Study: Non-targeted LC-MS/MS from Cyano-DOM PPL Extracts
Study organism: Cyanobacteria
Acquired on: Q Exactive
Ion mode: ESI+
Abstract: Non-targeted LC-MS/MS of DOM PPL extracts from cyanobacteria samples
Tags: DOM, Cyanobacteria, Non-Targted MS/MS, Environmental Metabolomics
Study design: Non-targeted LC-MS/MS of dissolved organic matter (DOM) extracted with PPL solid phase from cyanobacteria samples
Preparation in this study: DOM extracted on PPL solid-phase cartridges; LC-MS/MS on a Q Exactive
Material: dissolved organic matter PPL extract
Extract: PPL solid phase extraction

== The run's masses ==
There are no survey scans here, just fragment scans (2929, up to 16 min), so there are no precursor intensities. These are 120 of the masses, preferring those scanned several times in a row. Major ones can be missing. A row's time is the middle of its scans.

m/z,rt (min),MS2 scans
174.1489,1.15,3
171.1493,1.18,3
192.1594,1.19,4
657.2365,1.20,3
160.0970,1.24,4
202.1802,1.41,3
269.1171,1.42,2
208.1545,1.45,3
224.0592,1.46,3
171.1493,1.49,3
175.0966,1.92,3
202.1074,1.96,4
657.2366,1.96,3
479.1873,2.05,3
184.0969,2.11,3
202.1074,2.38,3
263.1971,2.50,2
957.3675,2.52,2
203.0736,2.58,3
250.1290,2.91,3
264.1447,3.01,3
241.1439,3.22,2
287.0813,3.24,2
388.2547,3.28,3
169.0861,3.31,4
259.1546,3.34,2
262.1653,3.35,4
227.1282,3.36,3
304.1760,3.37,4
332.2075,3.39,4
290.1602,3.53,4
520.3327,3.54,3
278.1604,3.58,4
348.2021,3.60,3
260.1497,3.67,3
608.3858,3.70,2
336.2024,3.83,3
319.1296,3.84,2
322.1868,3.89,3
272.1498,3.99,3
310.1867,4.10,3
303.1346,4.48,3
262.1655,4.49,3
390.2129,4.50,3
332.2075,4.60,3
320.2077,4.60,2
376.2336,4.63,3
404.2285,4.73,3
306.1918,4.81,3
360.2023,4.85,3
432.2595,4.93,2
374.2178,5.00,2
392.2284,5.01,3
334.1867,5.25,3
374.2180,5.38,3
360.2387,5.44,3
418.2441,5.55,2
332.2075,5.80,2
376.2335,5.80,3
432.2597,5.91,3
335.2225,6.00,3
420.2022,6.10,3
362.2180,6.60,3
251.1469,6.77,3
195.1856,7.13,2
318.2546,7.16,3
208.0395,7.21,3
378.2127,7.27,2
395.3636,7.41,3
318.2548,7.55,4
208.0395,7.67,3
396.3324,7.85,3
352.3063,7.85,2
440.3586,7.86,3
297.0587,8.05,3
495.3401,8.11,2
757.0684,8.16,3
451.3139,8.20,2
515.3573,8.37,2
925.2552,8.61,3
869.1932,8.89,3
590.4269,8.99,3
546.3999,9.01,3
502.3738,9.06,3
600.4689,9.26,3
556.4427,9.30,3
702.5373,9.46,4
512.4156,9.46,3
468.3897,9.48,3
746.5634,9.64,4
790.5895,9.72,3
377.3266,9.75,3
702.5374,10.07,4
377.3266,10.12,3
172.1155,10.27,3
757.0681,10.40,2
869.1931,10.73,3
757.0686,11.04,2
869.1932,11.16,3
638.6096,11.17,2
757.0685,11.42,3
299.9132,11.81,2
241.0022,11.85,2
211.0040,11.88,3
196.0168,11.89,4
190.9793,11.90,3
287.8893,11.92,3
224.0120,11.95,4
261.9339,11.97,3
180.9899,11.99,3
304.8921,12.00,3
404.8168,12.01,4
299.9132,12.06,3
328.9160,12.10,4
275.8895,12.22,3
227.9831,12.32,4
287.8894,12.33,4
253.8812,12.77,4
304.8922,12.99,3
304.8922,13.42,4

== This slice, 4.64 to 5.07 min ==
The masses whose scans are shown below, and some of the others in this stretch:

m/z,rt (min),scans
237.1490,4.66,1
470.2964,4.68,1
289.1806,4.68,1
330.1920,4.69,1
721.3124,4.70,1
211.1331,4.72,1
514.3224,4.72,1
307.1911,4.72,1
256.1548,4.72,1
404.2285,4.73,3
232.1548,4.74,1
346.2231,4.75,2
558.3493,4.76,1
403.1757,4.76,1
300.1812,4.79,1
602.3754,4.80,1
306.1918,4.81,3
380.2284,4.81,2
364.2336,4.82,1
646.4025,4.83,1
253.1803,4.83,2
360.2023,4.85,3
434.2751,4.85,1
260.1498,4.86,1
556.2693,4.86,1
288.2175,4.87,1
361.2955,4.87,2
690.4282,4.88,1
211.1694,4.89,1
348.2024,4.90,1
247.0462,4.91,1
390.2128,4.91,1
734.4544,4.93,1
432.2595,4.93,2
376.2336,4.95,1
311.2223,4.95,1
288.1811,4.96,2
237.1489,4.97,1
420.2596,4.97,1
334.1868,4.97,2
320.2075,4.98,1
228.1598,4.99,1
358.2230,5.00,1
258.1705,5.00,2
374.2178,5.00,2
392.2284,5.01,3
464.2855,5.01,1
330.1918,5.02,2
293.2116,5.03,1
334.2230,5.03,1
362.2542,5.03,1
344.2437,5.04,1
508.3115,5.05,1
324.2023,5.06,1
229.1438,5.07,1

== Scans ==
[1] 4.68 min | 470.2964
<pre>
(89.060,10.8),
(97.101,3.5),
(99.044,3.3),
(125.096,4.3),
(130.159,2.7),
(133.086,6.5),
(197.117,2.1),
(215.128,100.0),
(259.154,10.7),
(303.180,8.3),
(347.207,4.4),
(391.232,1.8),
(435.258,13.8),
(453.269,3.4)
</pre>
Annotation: Likely formula C21H40O10 ([M+NH4]+, ion C21H44NO10+).
Ranked candidates for C21H40O10 [M+NH4]+:
  O=C(O)CCCCCCCC(=O)OCCOCCOCCOCCOCCOCCO (in silico): 0.21
  something else: 0.79
Assigned peaks:
  m/z 89.060 C4H9O2+
  m/z 125.096 C8H13O+
  m/z 133.086 C6H13O3+
  m/z 215.128 C11H19O4+
  m/z 435.258 C21H39O9+

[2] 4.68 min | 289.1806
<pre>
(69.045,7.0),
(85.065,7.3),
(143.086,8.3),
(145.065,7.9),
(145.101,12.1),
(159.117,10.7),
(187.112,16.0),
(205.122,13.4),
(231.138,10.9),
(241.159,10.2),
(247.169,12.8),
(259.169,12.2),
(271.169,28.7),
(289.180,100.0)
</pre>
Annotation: The ion is C18H25O3+.
Assigned peaks:
  m/z 85.065 C5H9O+
  m/z 143.086 C11H11+
  m/z 145.065 C10H9O+
  m/z 145.101 C11H13+
  m/z 159.117 C12H15+
  m/z 187.112 C13H15O+
  m/z 205.122 C13H17O2+
  m/z 231.138 C15H19O2+
  m/z 241.159 C17H21O+
  m/z 247.169 C16H23O2+
  m/z 259.169 C17H23O2+
  m/z 271.169 C18H23O2+
  m/z 289.180 precursor

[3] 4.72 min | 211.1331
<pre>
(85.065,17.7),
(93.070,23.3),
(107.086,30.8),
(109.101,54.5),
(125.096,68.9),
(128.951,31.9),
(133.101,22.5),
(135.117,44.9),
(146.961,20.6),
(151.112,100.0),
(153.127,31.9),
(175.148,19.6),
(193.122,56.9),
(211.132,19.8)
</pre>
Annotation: Likely formula C12H18O3 ([M+H]+, ion C12H19O3+).
Assigned peaks:
  m/z 85.065 C5H9O+
  m/z 93.070 C7H9+
  m/z 107.086 C8H11+
  m/z 109.101 C8H13+
  m/z 125.096 C8H13O+
  m/z 133.101 C10H13+
  m/z 135.117 C10H15+
  m/z 151.112 C10H15O+
  m/z 153.127 C10H17O+
  m/z 193.122 C12H17O2+
  m/z 211.132 precursor

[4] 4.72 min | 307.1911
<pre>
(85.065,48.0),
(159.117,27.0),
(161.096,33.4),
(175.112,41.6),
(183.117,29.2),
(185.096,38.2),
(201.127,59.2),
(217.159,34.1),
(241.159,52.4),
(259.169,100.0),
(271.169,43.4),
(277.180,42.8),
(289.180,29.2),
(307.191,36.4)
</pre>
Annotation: The ion is C18H27O4+.
Assigned peaks:
  m/z 85.065 C5H9O+
  m/z 159.117 C12H15+
  m/z 161.096 C11H13O+
  m/z 175.112 C12H15O+
  m/z 201.127 C14H17O+
  m/z 217.159 C15H21O+
  m/z 241.159 C17H21O+
  m/z 259.169 C17H23O2+
  m/z 271.169 C18H23O2+
  m/z 277.180 C17H25O3+
  m/z 289.180 C18H25O3+
  m/z 307.191 precursor

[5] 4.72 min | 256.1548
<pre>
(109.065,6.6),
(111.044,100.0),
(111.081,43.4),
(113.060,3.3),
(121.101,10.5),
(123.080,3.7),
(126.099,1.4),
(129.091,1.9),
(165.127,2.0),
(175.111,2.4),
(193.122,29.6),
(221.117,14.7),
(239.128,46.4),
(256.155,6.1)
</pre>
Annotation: The ion is C13H22NO4+.
Assigned peaks:
  m/z 109.065 C7H9O+
  m/z 111.044 C6H7O2+
  m/z 111.081 C7H11O+
  m/z 121.101 C9H13+
  m/z 193.122 C12H17O2+
  m/z 221.117 C13H17O3+
  m/z 239.128 C13H19O4+
  m/z 256.155 precursor

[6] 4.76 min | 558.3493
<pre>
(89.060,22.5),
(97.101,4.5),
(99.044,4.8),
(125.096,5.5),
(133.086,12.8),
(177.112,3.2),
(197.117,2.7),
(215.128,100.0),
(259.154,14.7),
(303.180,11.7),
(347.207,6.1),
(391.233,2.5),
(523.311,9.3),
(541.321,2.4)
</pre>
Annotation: Likely formula C25H48O12 ([M+NH4]+, ion C25H52NO12+).
Ranked candidates for C25H48O12 [M+NH4]+:
  O=C(O)CCCCCCCC(=O)OCCOCCOCCOCCOCCOCCOCCOCCO (in silico): 0.13
  O=C(CCCCCCCC(=O)OCCOCCOCCOCCO)OCCOCCOCCOCCO (in silico): 0.09
  something else: 0.78
Assigned peaks:
  m/z 89.060 C4H9O2+
  m/z 97.101 C7H13+
  m/z 99.044 C5H7O2+
  m/z 125.096 C8H13O+
  m/z 133.086 C6H13O3+
  m/z 215.128 C11H19O4+
  m/z 259.154 C13H23O5+
  m/z 303.180 C15H27O6+
  m/z 523.311 C25H47O11+

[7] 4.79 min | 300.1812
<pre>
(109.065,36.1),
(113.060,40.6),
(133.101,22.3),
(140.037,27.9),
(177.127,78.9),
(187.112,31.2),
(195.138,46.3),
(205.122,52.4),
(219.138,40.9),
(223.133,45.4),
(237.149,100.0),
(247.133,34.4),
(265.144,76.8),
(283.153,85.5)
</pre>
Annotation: The ion is C15H26NO5+.
Assigned peaks:
  m/z 109.065 C7H9O+
  m/z 113.060 C6H9O2+
  m/z 133.101 C10H13+
  m/z 177.127 C12H17O+
  m/z 187.112 C13H15O+
  m/z 195.138 C12H19O2+
  m/z 205.122 C13H17O2+
  m/z 219.138 C14H19O2+
  m/z 223.133 C13H19O3+
  m/z 237.149 C14H21O3+
  m/z 247.133 C15H19O3+
  m/z 265.144 C15H21O4+
  m/z 283.153 C15H23O5+

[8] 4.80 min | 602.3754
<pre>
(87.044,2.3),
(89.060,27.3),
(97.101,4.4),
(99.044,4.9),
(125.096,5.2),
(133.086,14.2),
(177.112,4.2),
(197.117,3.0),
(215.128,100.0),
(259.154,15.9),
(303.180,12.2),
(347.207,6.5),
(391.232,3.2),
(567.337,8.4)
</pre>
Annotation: Likely formula C27H52O13 ([M+NH4]+, ion C27H56NO13+).
Ranked candidates for C27H52O13 [M+NH4]+:
  O=C(O)CCCCCCCC(=O)OCCOCCOCCOCCOCCOCCOCCOCCOCCO (in silico): 0.15
  O=C(CCCCCCCC(=O)OCCOCCOCCOCCOCCO)OCCOCCOCCOCCO (in silico): 0.07
  something else: 0.78
Assigned peaks:
  m/z 89.060 C4H9O2+
  m/z 97.101 C7H13+
  m/z 99.044 C5H7O2+
  m/z 125.096 C8H13O+
  m/z 133.086 C6H13O3+
  m/z 177.112 C8H17O4+
  m/z 215.128 C11H19O4+
  m/z 259.154 C13H23O5+
  m/z 303.180 C15H27O6+
  m/z 567.337 C27H51O12+

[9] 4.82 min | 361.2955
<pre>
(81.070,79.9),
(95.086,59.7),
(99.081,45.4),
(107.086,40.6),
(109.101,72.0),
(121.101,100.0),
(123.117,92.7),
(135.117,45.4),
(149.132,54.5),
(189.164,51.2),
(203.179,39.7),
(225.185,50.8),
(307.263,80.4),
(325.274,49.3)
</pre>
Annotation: Likely formula C20H40O5 ([M+H]+, ion C20H41O5+).
Assigned peaks:
  m/z 81.070 C6H9+
  m/z 95.086 C7H11+
  m/z 99.081 C6H11O+
  m/z 107.086 C8H11+
  m/z 109.101 C8H13+
  m/z 121.101 C9H13+
  m/z 123.117 C9H15+
  m/z 135.117 C10H15+
  m/z 149.132 C11H17+
  m/z 189.164 C14H21+
  m/z 307.263 C20H35O2+
  m/z 325.274 C20H37O3+

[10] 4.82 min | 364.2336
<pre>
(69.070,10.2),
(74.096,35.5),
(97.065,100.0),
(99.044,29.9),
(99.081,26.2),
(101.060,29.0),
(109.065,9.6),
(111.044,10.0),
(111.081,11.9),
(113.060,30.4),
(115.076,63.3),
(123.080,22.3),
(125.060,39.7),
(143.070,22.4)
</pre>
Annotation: The ion is C17H34NO7+.
Assigned peaks:
  m/z 69.070 C5H9+
  m/z 97.065 C6H9O+
  m/z 99.044 C5H7O2+
  m/z 99.081 C6H11O+
  m/z 101.060 C5H9O2+
  m/z 109.065 C7H9O+
  m/z 111.044 C6H7O2+
  m/z 111.081 C7H11O+
  m/z 113.060 C6H9O2+
  m/z 115.076 C6H11O2+
  m/z 123.080 C8H11O+
  m/z 125.060 C7H9O2+
  m/z 143.070 C7H11O3+

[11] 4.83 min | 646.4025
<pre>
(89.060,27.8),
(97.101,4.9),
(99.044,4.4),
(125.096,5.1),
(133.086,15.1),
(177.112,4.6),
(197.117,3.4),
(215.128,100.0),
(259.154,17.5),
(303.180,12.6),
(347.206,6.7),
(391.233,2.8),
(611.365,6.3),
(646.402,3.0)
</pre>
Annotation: Likely formula C29H56O14 ([M+NH4]+, ion C29H60NO14+).
Ranked candidates for C29H56O14 [M+NH4]+:
  O=C(O)CCCCCCCC(=O)OCCOCCOCCOCCOCCOCCOCCOCCOCCOCCO (in silico): 0.16
  something else: 0.84
Assigned peaks:
  m/z 89.060 C4H9O2+
  m/z 97.101 C7H13+
  m/z 99.044 C5H7O2+
  m/z 125.096 C8H13O+
  m/z 133.086 C6H13O3+
  m/z 177.112 C8H17O4+
  m/z 215.128 C11H19O4+
  m/z 259.154 C13H23O5+
  m/z 303.180 C15H27O6+
  m/z 347.206 C17H31O7+
  m/z 611.365 C29H55O13+
  m/z 646.402 precursor

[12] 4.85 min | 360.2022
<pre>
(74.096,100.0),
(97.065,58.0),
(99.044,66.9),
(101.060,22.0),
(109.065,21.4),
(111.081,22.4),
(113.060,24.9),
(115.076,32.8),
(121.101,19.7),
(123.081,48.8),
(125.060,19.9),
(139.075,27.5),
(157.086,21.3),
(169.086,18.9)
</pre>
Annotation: The ion is C17H30NO7+.
Assigned peaks:
  m/z 97.065 C6H9O+
  m/z 99.044 C5H7O2+
  m/z 101.060 C5H9O2+
  m/z 109.065 C7H9O+
  m/z 111.081 C7H11O+
  m/z 113.060 C6H9O2+
  m/z 115.076 C6H11O2+
  m/z 121.101 C9H13+
  m/z 123.081 C8H11O+
  m/z 125.060 C7H9O2+
  m/z 139.075 C8H11O2+
  m/z 157.086 C8H13O3+
  m/z 169.086 C9H13O3+

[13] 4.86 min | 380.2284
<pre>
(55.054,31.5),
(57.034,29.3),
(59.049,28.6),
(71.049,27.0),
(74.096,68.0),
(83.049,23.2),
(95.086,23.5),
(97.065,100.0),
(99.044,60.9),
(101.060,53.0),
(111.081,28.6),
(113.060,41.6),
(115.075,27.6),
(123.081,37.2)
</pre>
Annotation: The ion is C17H34NO8+.
Assigned peaks:
  m/z 55.054 C4H7+
  m/z 57.034 C3H5O+
  m/z 59.049 C3H7O+
  m/z 71.049 C4H7O+
  m/z 83.049 C5H7O+
  m/z 95.086 C7H11+
  m/z 97.065 C6H9O+
  m/z 99.044 C5H7O2+
  m/z 101.060 C5H9O2+
  m/z 111.081 C7H11O+
  m/z 113.060 C6H9O2+
  m/z 115.075 C6H11O2+
  m/z 123.081 C8H11O+

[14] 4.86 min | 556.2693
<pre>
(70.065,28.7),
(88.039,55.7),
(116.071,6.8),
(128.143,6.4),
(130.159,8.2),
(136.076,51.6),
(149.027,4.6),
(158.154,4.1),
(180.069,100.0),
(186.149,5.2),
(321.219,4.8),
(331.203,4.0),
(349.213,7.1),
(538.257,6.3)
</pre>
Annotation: Likely formula C26H41N3O8S ([M+H]+, ion C26H42N3O8S+). Class: Peptidomimetics.
Ranked candidates for C26H41N3O8S [M+H]+:
  CCCCCCCC(NC=O)C(O)C(=O)NC(Cc1ccc(O)cc1)C(=O)N(C)C(CC[S+](C)[O-])C(=O)O (in silico): 0.14
  something else: 0.86
Assigned peaks:
  m/z 70.065 C4H8N+
  m/z 88.039 C3H6NO2+
  m/z 116.071 C5H10NO2+
  m/z 128.143 C8H18N+
  m/z 130.159 C8H20N+
  m/z 136.076 C8H10NO+
  m/z 149.027 C5H9O3S+
  m/z 158.154 C9H20NO+
  m/z 180.069 C6H14NO3S+
  m/z 186.149 C10H20NO2+
  m/z 349.213 C19H29N2O4+
  m/z 538.257 C26H40N3O7S+

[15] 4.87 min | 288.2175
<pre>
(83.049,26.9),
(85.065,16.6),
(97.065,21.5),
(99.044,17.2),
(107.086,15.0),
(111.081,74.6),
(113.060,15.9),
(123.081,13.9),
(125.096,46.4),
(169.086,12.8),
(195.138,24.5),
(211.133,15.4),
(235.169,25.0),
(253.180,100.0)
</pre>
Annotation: Likely formula C15H26O4 ([M+NH4]+, ion C15H30NO4+).
Assigned peaks:
  m/z 83.049 C5H7O+
  m/z 85.065 C5H9O+
  m/z 97.065 C6H9O+
  m/z 99.044 C5H7O2+
  m/z 107.086 C8H11+
  m/z 111.081 C7H11O+
  m/z 113.060 C6H9O2+
  m/z 123.081 C8H11O+
  m/z 125.096 C8H13O+
  m/z 195.138 C12H19O2+
  m/z 211.133 C12H19O3+
  m/z 235.169 C15H23O2+
  m/z 253.180 C15H25O3+

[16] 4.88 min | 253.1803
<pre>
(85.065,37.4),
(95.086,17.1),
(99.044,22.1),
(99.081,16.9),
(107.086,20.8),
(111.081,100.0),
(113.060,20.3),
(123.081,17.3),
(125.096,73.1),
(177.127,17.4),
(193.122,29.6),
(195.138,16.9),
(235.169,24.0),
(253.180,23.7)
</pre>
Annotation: Comes out with scan 15, and together they fit one molecule, C15H26O4, as [M+NH4]+ there and [M+H-H2O]+ here. So this ion is probably C15H25O3+.
Assigned peaks:
  m/z 85.065 C5H9O+
  m/z 95.086 C7H11+
  m/z 99.044 C5H7O2+
  m/z 99.081 C6H11O+
  m/z 107.086 C8H11+
  m/z 111.081 C7H11O+
  m/z 113.060 C6H9O2+
  m/z 123.081 C8H11O+
  m/z 125.096 C8H13O+
  m/z 177.127 C12H17O+
  m/z 193.122 C12H17O2+
  m/z 195.138 C12H19O2+
  m/z 235.169 C15H23O2+
  m/z 253.180 precursor

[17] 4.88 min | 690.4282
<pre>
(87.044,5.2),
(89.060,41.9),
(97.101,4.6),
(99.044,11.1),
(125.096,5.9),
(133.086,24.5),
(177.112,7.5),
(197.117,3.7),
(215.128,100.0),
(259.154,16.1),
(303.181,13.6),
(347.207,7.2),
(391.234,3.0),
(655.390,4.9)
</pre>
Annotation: Likely formula C31H60O15 ([M+NH4]+, ion C31H64NO15+).
Ranked candidates for C31H60O15 [M+NH4]+:
  O=C(O)CCCCCCCC(=O)OCCOCCOCCOCCOCCOCCOCCOCCOCCOCCOCCO (in silico): 0.20
  something else: 0.80
Assigned peaks:
  m/z 87.044 C4H7O2+
  m/z 89.060 C4H9O2+
  m/z 97.101 C7H13+
  m/z 99.044 C5H7O2+
  m/z 125.096 C8H13O+
  m/z 133.086 C6H13O3+
  m/z 177.112 C8H17O4+
  m/z 215.128 C11H19O4+
  m/z 259.154 C13H23O5+
  m/z 303.181 C15H27O6+
  m/z 347.207 C17H31O7+
  m/z 655.390 C31H59O14+

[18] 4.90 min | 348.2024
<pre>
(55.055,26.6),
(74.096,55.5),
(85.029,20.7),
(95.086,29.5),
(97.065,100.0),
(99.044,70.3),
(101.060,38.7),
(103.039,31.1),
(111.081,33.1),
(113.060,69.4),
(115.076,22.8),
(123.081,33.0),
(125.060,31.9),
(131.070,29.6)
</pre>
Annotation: The ion is C16H30NO7+.
Assigned peaks:
  m/z 55.055 C4H7+
  m/z 85.029 C4H5O2+
  m/z 95.086 C7H11+
  m/z 97.065 C6H9O+
  m/z 99.044 C5H7O2+
  m/z 101.060 C5H9O2+
  m/z 103.039 C4H7O3+
  m/z 111.081 C7H11O+
  m/z 113.060 C6H9O2+
  m/z 115.076 C6H11O2+
  m/z 123.081 C8H11O+
  m/z 125.060 C7H9O2+
  m/z 131.070 C6H11O3+

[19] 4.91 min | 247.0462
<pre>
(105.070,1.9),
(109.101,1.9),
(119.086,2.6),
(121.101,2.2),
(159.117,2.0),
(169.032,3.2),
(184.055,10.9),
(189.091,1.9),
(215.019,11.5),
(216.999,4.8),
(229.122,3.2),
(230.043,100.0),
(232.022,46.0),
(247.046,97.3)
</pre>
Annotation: Likely formula C10H14O3S2 ([M+H]+, ion C10H15O3S2+).
Assigned peaks:
  m/z 184.055 C9H12O2S+•
  m/z 215.019 C9H11O2S2+
  m/z 216.999 C8H9O3S2+
  m/z 230.043 C10H14O2S2+•
  m/z 232.022 C9H12O3S2+•
  m/z 247.046 precursor

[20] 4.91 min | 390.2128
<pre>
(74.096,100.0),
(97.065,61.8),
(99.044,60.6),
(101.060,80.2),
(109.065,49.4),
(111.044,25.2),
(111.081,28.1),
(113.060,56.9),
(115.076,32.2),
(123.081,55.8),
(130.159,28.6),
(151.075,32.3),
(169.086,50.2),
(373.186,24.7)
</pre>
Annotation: The ion is C18H32NO8+.
Assigned peaks:
  m/z 97.065 C6H9O+
  m/z 99.044 C5H7O2+
  m/z 101.060 C5H9O2+
  m/z 109.065 C7H9O+
  m/z 111.044 C6H7O2+
  m/z 111.081 C7H11O+
  m/z 113.060 C6H9O2+
  m/z 115.076 C6H11O2+
  m/z 123.081 C8H11O+
  m/z 151.075 C9H11O2+
  m/z 169.086 C9H13O3+
  m/z 373.186 C18H29O8+

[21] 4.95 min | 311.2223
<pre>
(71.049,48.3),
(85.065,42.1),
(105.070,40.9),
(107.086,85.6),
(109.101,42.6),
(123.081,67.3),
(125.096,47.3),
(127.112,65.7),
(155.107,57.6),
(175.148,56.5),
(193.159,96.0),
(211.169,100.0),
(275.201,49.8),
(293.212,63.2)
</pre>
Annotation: The ion is C18H31O4+.
Assigned peaks:
  m/z 71.049 C4H7O+
  m/z 85.065 C5H9O+
  m/z 105.070 C8H9+
  m/z 107.086 C8H11+
  m/z 109.101 C8H13+
  m/z 123.081 C8H11O+
  m/z 125.096 C8H13O+
  m/z 127.112 C8H15O+
  m/z 155.107 C9H15O2+
  m/z 175.148 C13H19+
  m/z 193.159 C13H21O+
  m/z 211.169 C13H23O2+
  m/z 275.201 C18H27O2+
  m/z 293.212 C18H29O3+

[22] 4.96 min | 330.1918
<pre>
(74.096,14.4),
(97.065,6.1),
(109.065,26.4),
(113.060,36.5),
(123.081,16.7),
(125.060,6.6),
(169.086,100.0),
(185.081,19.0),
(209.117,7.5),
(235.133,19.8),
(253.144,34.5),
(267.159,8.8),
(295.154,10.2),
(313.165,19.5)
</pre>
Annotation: The ion is C16H28NO6+.
Assigned peaks:
  m/z 97.065 C6H9O+
  m/z 109.065 C7H9O+
  m/z 113.060 C6H9O2+
  m/z 123.081 C8H11O+
  m/z 125.060 C7H9O2+
  m/z 169.086 C9H13O3+
  m/z 185.081 C9H13O4+
  m/z 209.117 C12H17O3+
  m/z 235.133 C14H19O3+
  m/z 253.144 C14H21O4+
  m/z 267.159 C15H23O4+
  m/z 295.154 C16H23O5+
  m/z 313.165 C16H25O6+

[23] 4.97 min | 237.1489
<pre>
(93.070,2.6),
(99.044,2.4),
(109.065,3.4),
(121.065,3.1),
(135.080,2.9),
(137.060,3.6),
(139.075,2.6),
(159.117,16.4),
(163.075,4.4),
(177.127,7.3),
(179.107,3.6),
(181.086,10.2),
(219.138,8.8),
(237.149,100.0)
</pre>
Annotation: Likely formula C14H20O3 ([M+H]+, ion C14H21O3+).
Assigned peaks:
  m/z 93.070 C7H9+
  m/z 99.044 C5H7O2+
  m/z 109.065 C7H9O+
  m/z 121.065 C8H9O+
  m/z 135.080 C9H11O+
  m/z 137.060 C8H9O2+
  m/z 139.075 C8H11O2+
  m/z 159.117 C12H15+
  m/z 163.075 C10H11O2+
  m/z 177.127 C12H17O+
  m/z 179.107 C11H15O2+
  m/z 181.086 C10H13O3+
  m/z 219.138 C14H19O2+
  m/z 237.149 precursor

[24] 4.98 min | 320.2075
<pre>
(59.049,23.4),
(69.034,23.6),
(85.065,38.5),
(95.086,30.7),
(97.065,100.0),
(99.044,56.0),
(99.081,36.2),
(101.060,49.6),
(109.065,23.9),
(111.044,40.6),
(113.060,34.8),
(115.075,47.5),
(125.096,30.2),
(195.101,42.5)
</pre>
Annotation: Likely formula C15H26O6 ([M+NH4]+, ion C15H30NO6+).
Ranked candidates for C15H26O6 [M+NH4]+:
  CC1(C)OCC(C2OC(C)(C)OC2C2COC(C)(C)O2)O1: 0.23
  CC1(C)OCC(C2OC(C)(C)OC3COC(C)(C)OC32)O1: 0.04
  something else: 0.73
Assigned peaks:
  m/z 59.049 C3H7O+
  m/z 69.034 C4H5O+
  m/z 85.065 C5H9O+
  m/z 95.086 C7H11+
  m/z 97.065 C6H9O+
  m/z 99.044 C5H7O2+
  m/z 99.081 C6H11O+
  m/z 101.060 C5H9O2+
  m/z 109.065 C7H9O+
  m/z 111.044 C6H7O2+
  m/z 113.060 C6H9O2+
  m/z 115.075 C6H11O2+
  m/z 125.096 C8H13O+

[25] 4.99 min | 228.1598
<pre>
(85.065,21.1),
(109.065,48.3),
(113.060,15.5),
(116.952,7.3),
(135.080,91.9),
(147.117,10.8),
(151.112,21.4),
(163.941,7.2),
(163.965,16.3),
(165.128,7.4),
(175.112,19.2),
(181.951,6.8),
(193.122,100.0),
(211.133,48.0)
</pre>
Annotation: Likely formula C12H18O3 ([M+NH4]+, ion C12H22NO3+).
Assigned peaks:
  m/z 85.065 C5H9O+
  m/z 109.065 C7H9O+
  m/z 113.060 C6H9O2+
  m/z 135.080 C9H11O+
  m/z 147.117 C11H15+
  m/z 151.112 C10H15O+
  m/z 165.128 C11H17O+
  m/z 175.112 C12H15O+
  m/z 193.122 C12H17O2+
  m/z 211.133 C12H19O3+

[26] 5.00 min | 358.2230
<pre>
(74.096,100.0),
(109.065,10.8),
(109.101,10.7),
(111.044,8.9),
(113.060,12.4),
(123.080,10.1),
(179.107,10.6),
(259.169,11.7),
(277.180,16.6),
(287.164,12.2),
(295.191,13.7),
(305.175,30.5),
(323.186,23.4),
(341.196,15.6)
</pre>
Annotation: The ion is C18H32NO6+.
Assigned peaks:
  m/z 109.065 C7H9O+
  m/z 109.101 C8H13+
  m/z 111.044 C6H7O2+
  m/z 113.060 C6H9O2+
  m/z 123.080 C8H11O+
  m/z 179.107 C11H15O2+
  m/z 259.169 C17H23O2+
  m/z 277.180 C17H25O3+
  m/z 287.164 C18H23O3+
  m/z 295.191 C17H27O4+
  m/z 305.175 C18H25O4+
  m/z 323.186 C18H27O5+
  m/z 341.196 C18H29O6+

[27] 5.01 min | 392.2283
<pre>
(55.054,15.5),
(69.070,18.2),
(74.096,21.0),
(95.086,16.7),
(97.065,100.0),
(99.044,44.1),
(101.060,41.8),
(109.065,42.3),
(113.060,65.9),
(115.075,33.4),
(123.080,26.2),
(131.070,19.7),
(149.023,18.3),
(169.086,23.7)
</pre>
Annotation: The ion is C18H34NO8+.
Assigned peaks:
  m/z 55.054 C4H7+
  m/z 69.070 C5H9+
  m/z 95.086 C7H11+
  m/z 97.065 C6H9O+
  m/z 99.044 C5H7O2+
  m/z 101.060 C5H9O2+
  m/z 109.065 C7H9O+
  m/z 113.060 C6H9O2+
  m/z 115.075 C6H11O2+
  m/z 123.080 C8H11O+
  m/z 131.070 C6H11O3+
  m/z 149.023 C8H5O3+
  m/z 169.086 C9H13O3+

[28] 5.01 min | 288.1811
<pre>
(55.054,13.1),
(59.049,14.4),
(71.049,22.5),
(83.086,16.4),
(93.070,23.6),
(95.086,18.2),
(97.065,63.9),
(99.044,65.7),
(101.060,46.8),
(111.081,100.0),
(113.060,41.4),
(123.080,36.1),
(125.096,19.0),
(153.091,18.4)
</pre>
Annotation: The ion is C14H26NO5+.
Assigned peaks:
  m/z 55.054 C4H7+
  m/z 59.049 C3H7O+
  m/z 71.049 C4H7O+
  m/z 83.086 C6H11+
  m/z 93.070 C7H9+
  m/z 95.086 C7H11+
  m/z 97.065 C6H9O+
  m/z 99.044 C5H7O2+
  m/z 101.060 C5H9O2+
  m/z 111.081 C7H11O+
  m/z 113.060 C6H9O2+
  m/z 123.080 C8H11O+
  m/z 125.096 C8H13O+
  m/z 153.091 C9H13O2+

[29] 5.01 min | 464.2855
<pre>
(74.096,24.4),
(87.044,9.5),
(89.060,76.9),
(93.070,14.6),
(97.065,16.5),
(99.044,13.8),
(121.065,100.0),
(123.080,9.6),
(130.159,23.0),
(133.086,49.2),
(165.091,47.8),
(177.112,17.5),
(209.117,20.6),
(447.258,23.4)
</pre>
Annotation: The ion is C22H42NO9+.
Assigned peaks:
  m/z 87.044 C4H7O2+
  m/z 89.060 C4H9O2+
  m/z 93.070 C7H9+
  m/z 97.065 C6H9O+
  m/z 99.044 C5H7O2+
  m/z 121.065 C8H9O+
  m/z 123.080 C8H11O+
  m/z 133.086 C6H13O3+
  m/z 165.091 C10H13O2+
  m/z 177.112 C8H17O4+
  m/z 209.117 C12H17O3+
  m/z 447.258 C22H39O9+

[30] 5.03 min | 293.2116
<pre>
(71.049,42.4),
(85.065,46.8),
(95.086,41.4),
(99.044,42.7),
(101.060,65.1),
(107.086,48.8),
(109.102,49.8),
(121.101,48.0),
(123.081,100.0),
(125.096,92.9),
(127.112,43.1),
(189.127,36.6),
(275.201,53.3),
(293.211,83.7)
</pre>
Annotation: The ion is C18H29O3+.
Assigned peaks:
  m/z 71.049 C4H7O+
  m/z 85.065 C5H9O+
  m/z 95.086 C7H11+
  m/z 99.044 C5H7O2+
  m/z 101.060 C5H9O2+
  m/z 107.086 C8H11+
  m/z 109.102 C8H13+
  m/z 121.101 C9H13+
  m/z 123.081 C8H11O+
  m/z 125.096 C8H13O+
  m/z 127.112 C8H15O+
  m/z 189.127 C13H17O+
  m/z 275.201 C18H27O2+
  m/z 293.211 precursor

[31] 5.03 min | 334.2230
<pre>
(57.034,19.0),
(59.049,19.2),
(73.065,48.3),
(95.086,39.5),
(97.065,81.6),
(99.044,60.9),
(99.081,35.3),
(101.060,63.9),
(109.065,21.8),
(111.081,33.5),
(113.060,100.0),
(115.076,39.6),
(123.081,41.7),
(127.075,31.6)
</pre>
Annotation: Likely formula C16H28O6 ([M+NH4]+, ion C16H32NO6+).
Assigned peaks:
  m/z 57.034 C3H5O+
  m/z 59.049 C3H7O+
  m/z 73.065 C4H9O+
  m/z 95.086 C7H11+
  m/z 97.065 C6H9O+
  m/z 99.044 C5H7O2+
  m/z 99.081 C6H11O+
  m/z 101.060 C5H9O2+
  m/z 109.065 C7H9O+
  m/z 111.081 C7H11O+
  m/z 113.060 C6H9O2+
  m/z 115.076 C6H11O2+
  m/z 123.081 C8H11O+
  m/z 127.075 C7H11O2+

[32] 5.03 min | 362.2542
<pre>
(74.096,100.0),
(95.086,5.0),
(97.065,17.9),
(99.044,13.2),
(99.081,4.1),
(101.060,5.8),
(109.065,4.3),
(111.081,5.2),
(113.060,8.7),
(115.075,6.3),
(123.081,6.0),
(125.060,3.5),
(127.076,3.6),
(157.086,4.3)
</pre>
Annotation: The ion is C18H36NO6+.
Assigned peaks:
  m/z 95.086 C7H11+
  m/z 97.065 C6H9O+
  m/z 99.044 C5H7O2+
  m/z 99.081 C6H11O+
  m/z 101.060 C5H9O2+
  m/z 109.065 C7H9O+
  m/z 111.081 C7H11O+
  m/z 113.060 C6H9O2+
  m/z 115.075 C6H11O2+
  m/z 123.081 C8H11O+
  m/z 157.086 C8H13O3+

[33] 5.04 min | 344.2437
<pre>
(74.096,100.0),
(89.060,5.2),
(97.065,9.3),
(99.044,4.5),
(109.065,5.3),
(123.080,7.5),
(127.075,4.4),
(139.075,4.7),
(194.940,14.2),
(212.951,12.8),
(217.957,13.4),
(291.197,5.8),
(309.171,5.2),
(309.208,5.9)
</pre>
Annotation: The ion is C18H34NO5+.
Assigned peaks:
  m/z 97.065 C6H9O+
  m/z 99.044 C5H7O2+
  m/z 109.065 C7H9O+
  m/z 123.080 C8H11O+
  m/z 127.075 C7H11O2+
  m/z 139.075 C8H11O2+
  m/z 291.197 C18H27O3+
  m/z 309.208 C18H29O4+

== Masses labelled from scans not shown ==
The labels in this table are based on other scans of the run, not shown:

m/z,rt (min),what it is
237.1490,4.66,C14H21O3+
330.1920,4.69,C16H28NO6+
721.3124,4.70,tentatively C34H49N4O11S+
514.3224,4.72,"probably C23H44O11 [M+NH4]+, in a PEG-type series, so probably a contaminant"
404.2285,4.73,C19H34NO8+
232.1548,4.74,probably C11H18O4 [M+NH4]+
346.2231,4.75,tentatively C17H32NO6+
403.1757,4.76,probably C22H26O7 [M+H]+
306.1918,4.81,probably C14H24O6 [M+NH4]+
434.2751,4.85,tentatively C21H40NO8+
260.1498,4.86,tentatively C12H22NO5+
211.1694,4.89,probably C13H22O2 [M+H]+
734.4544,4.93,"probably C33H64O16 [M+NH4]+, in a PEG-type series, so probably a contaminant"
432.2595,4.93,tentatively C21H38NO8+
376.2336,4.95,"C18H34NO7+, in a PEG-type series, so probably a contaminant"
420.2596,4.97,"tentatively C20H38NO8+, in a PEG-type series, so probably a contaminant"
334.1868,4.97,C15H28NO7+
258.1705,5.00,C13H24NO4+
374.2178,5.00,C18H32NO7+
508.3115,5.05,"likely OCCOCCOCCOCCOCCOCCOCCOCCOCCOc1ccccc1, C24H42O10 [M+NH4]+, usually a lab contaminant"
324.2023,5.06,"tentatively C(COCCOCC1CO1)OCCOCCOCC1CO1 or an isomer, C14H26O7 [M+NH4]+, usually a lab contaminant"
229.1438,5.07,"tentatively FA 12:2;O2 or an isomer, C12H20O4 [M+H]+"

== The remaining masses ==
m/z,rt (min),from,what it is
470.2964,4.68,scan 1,"probably C21H40O10 [M+NH4]+, in a PEG-type series, so probably a contaminant"
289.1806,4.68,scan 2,C18H25O3+
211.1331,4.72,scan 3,probably C12H18O3 [M+H]+
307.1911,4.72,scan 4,C18H27O4+
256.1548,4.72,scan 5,C13H22NO4+
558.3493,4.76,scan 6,"probably C25H48O12 [M+NH4]+, in a PEG-type series, so probably a contaminant"
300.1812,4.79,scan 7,C15H26NO5+
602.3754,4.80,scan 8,"probably C27H52O13 [M+NH4]+, in a PEG-type series, so probably a contaminant"
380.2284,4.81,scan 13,C17H34NO8+
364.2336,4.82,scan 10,C17H34NO7+
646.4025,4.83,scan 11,"probably C29H56O14 [M+NH4]+, in a PEG-type series, so probably a contaminant"
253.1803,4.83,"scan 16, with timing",probably [M+H-H2O]+ of the molecule that gives 288.2175 (C15H26O4)
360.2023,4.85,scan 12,C17H30NO7+
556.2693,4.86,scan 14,probably C26H41N3O8S [M+H]+
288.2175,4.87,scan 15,probably C15H26O4 [M+NH4]+
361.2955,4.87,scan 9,probably C20H40O5 [M+H]+
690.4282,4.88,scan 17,"probably C31H60O15 [M+NH4]+, in a PEG-type series, so probably a contaminant"
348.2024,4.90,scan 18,C16H30NO7+
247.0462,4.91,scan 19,probably C10H14O3S2 [M+H]+
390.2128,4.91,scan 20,C18H32NO8+
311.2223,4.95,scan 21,C18H31O4+
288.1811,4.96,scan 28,"C14H26NO5+, in a PEG-type series, so probably a contaminant"
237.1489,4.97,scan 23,probably C14H20O3 [M+H]+
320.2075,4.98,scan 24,probably C15H26O6 [M+NH4]+
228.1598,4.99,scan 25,probably C12H18O3 [M+NH4]+
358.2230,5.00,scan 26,C18H32NO6+
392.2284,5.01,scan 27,C18H34NO8+
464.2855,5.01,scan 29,"C22H42NO9+, in a PEG-type series, so probably a contaminant"
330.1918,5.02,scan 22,C16H28NO6+
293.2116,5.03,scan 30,C18H29O3+
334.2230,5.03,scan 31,probably C16H28O6 [M+NH4]+
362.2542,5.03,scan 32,C18H36NO6+
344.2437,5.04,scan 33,C18H34NO5+

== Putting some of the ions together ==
- At 4.87 min, 2 masses probably come from one molecule, C15H26O4: 288.2175 [M+NH4]+ and 253.1803 [M+H-H2O]+.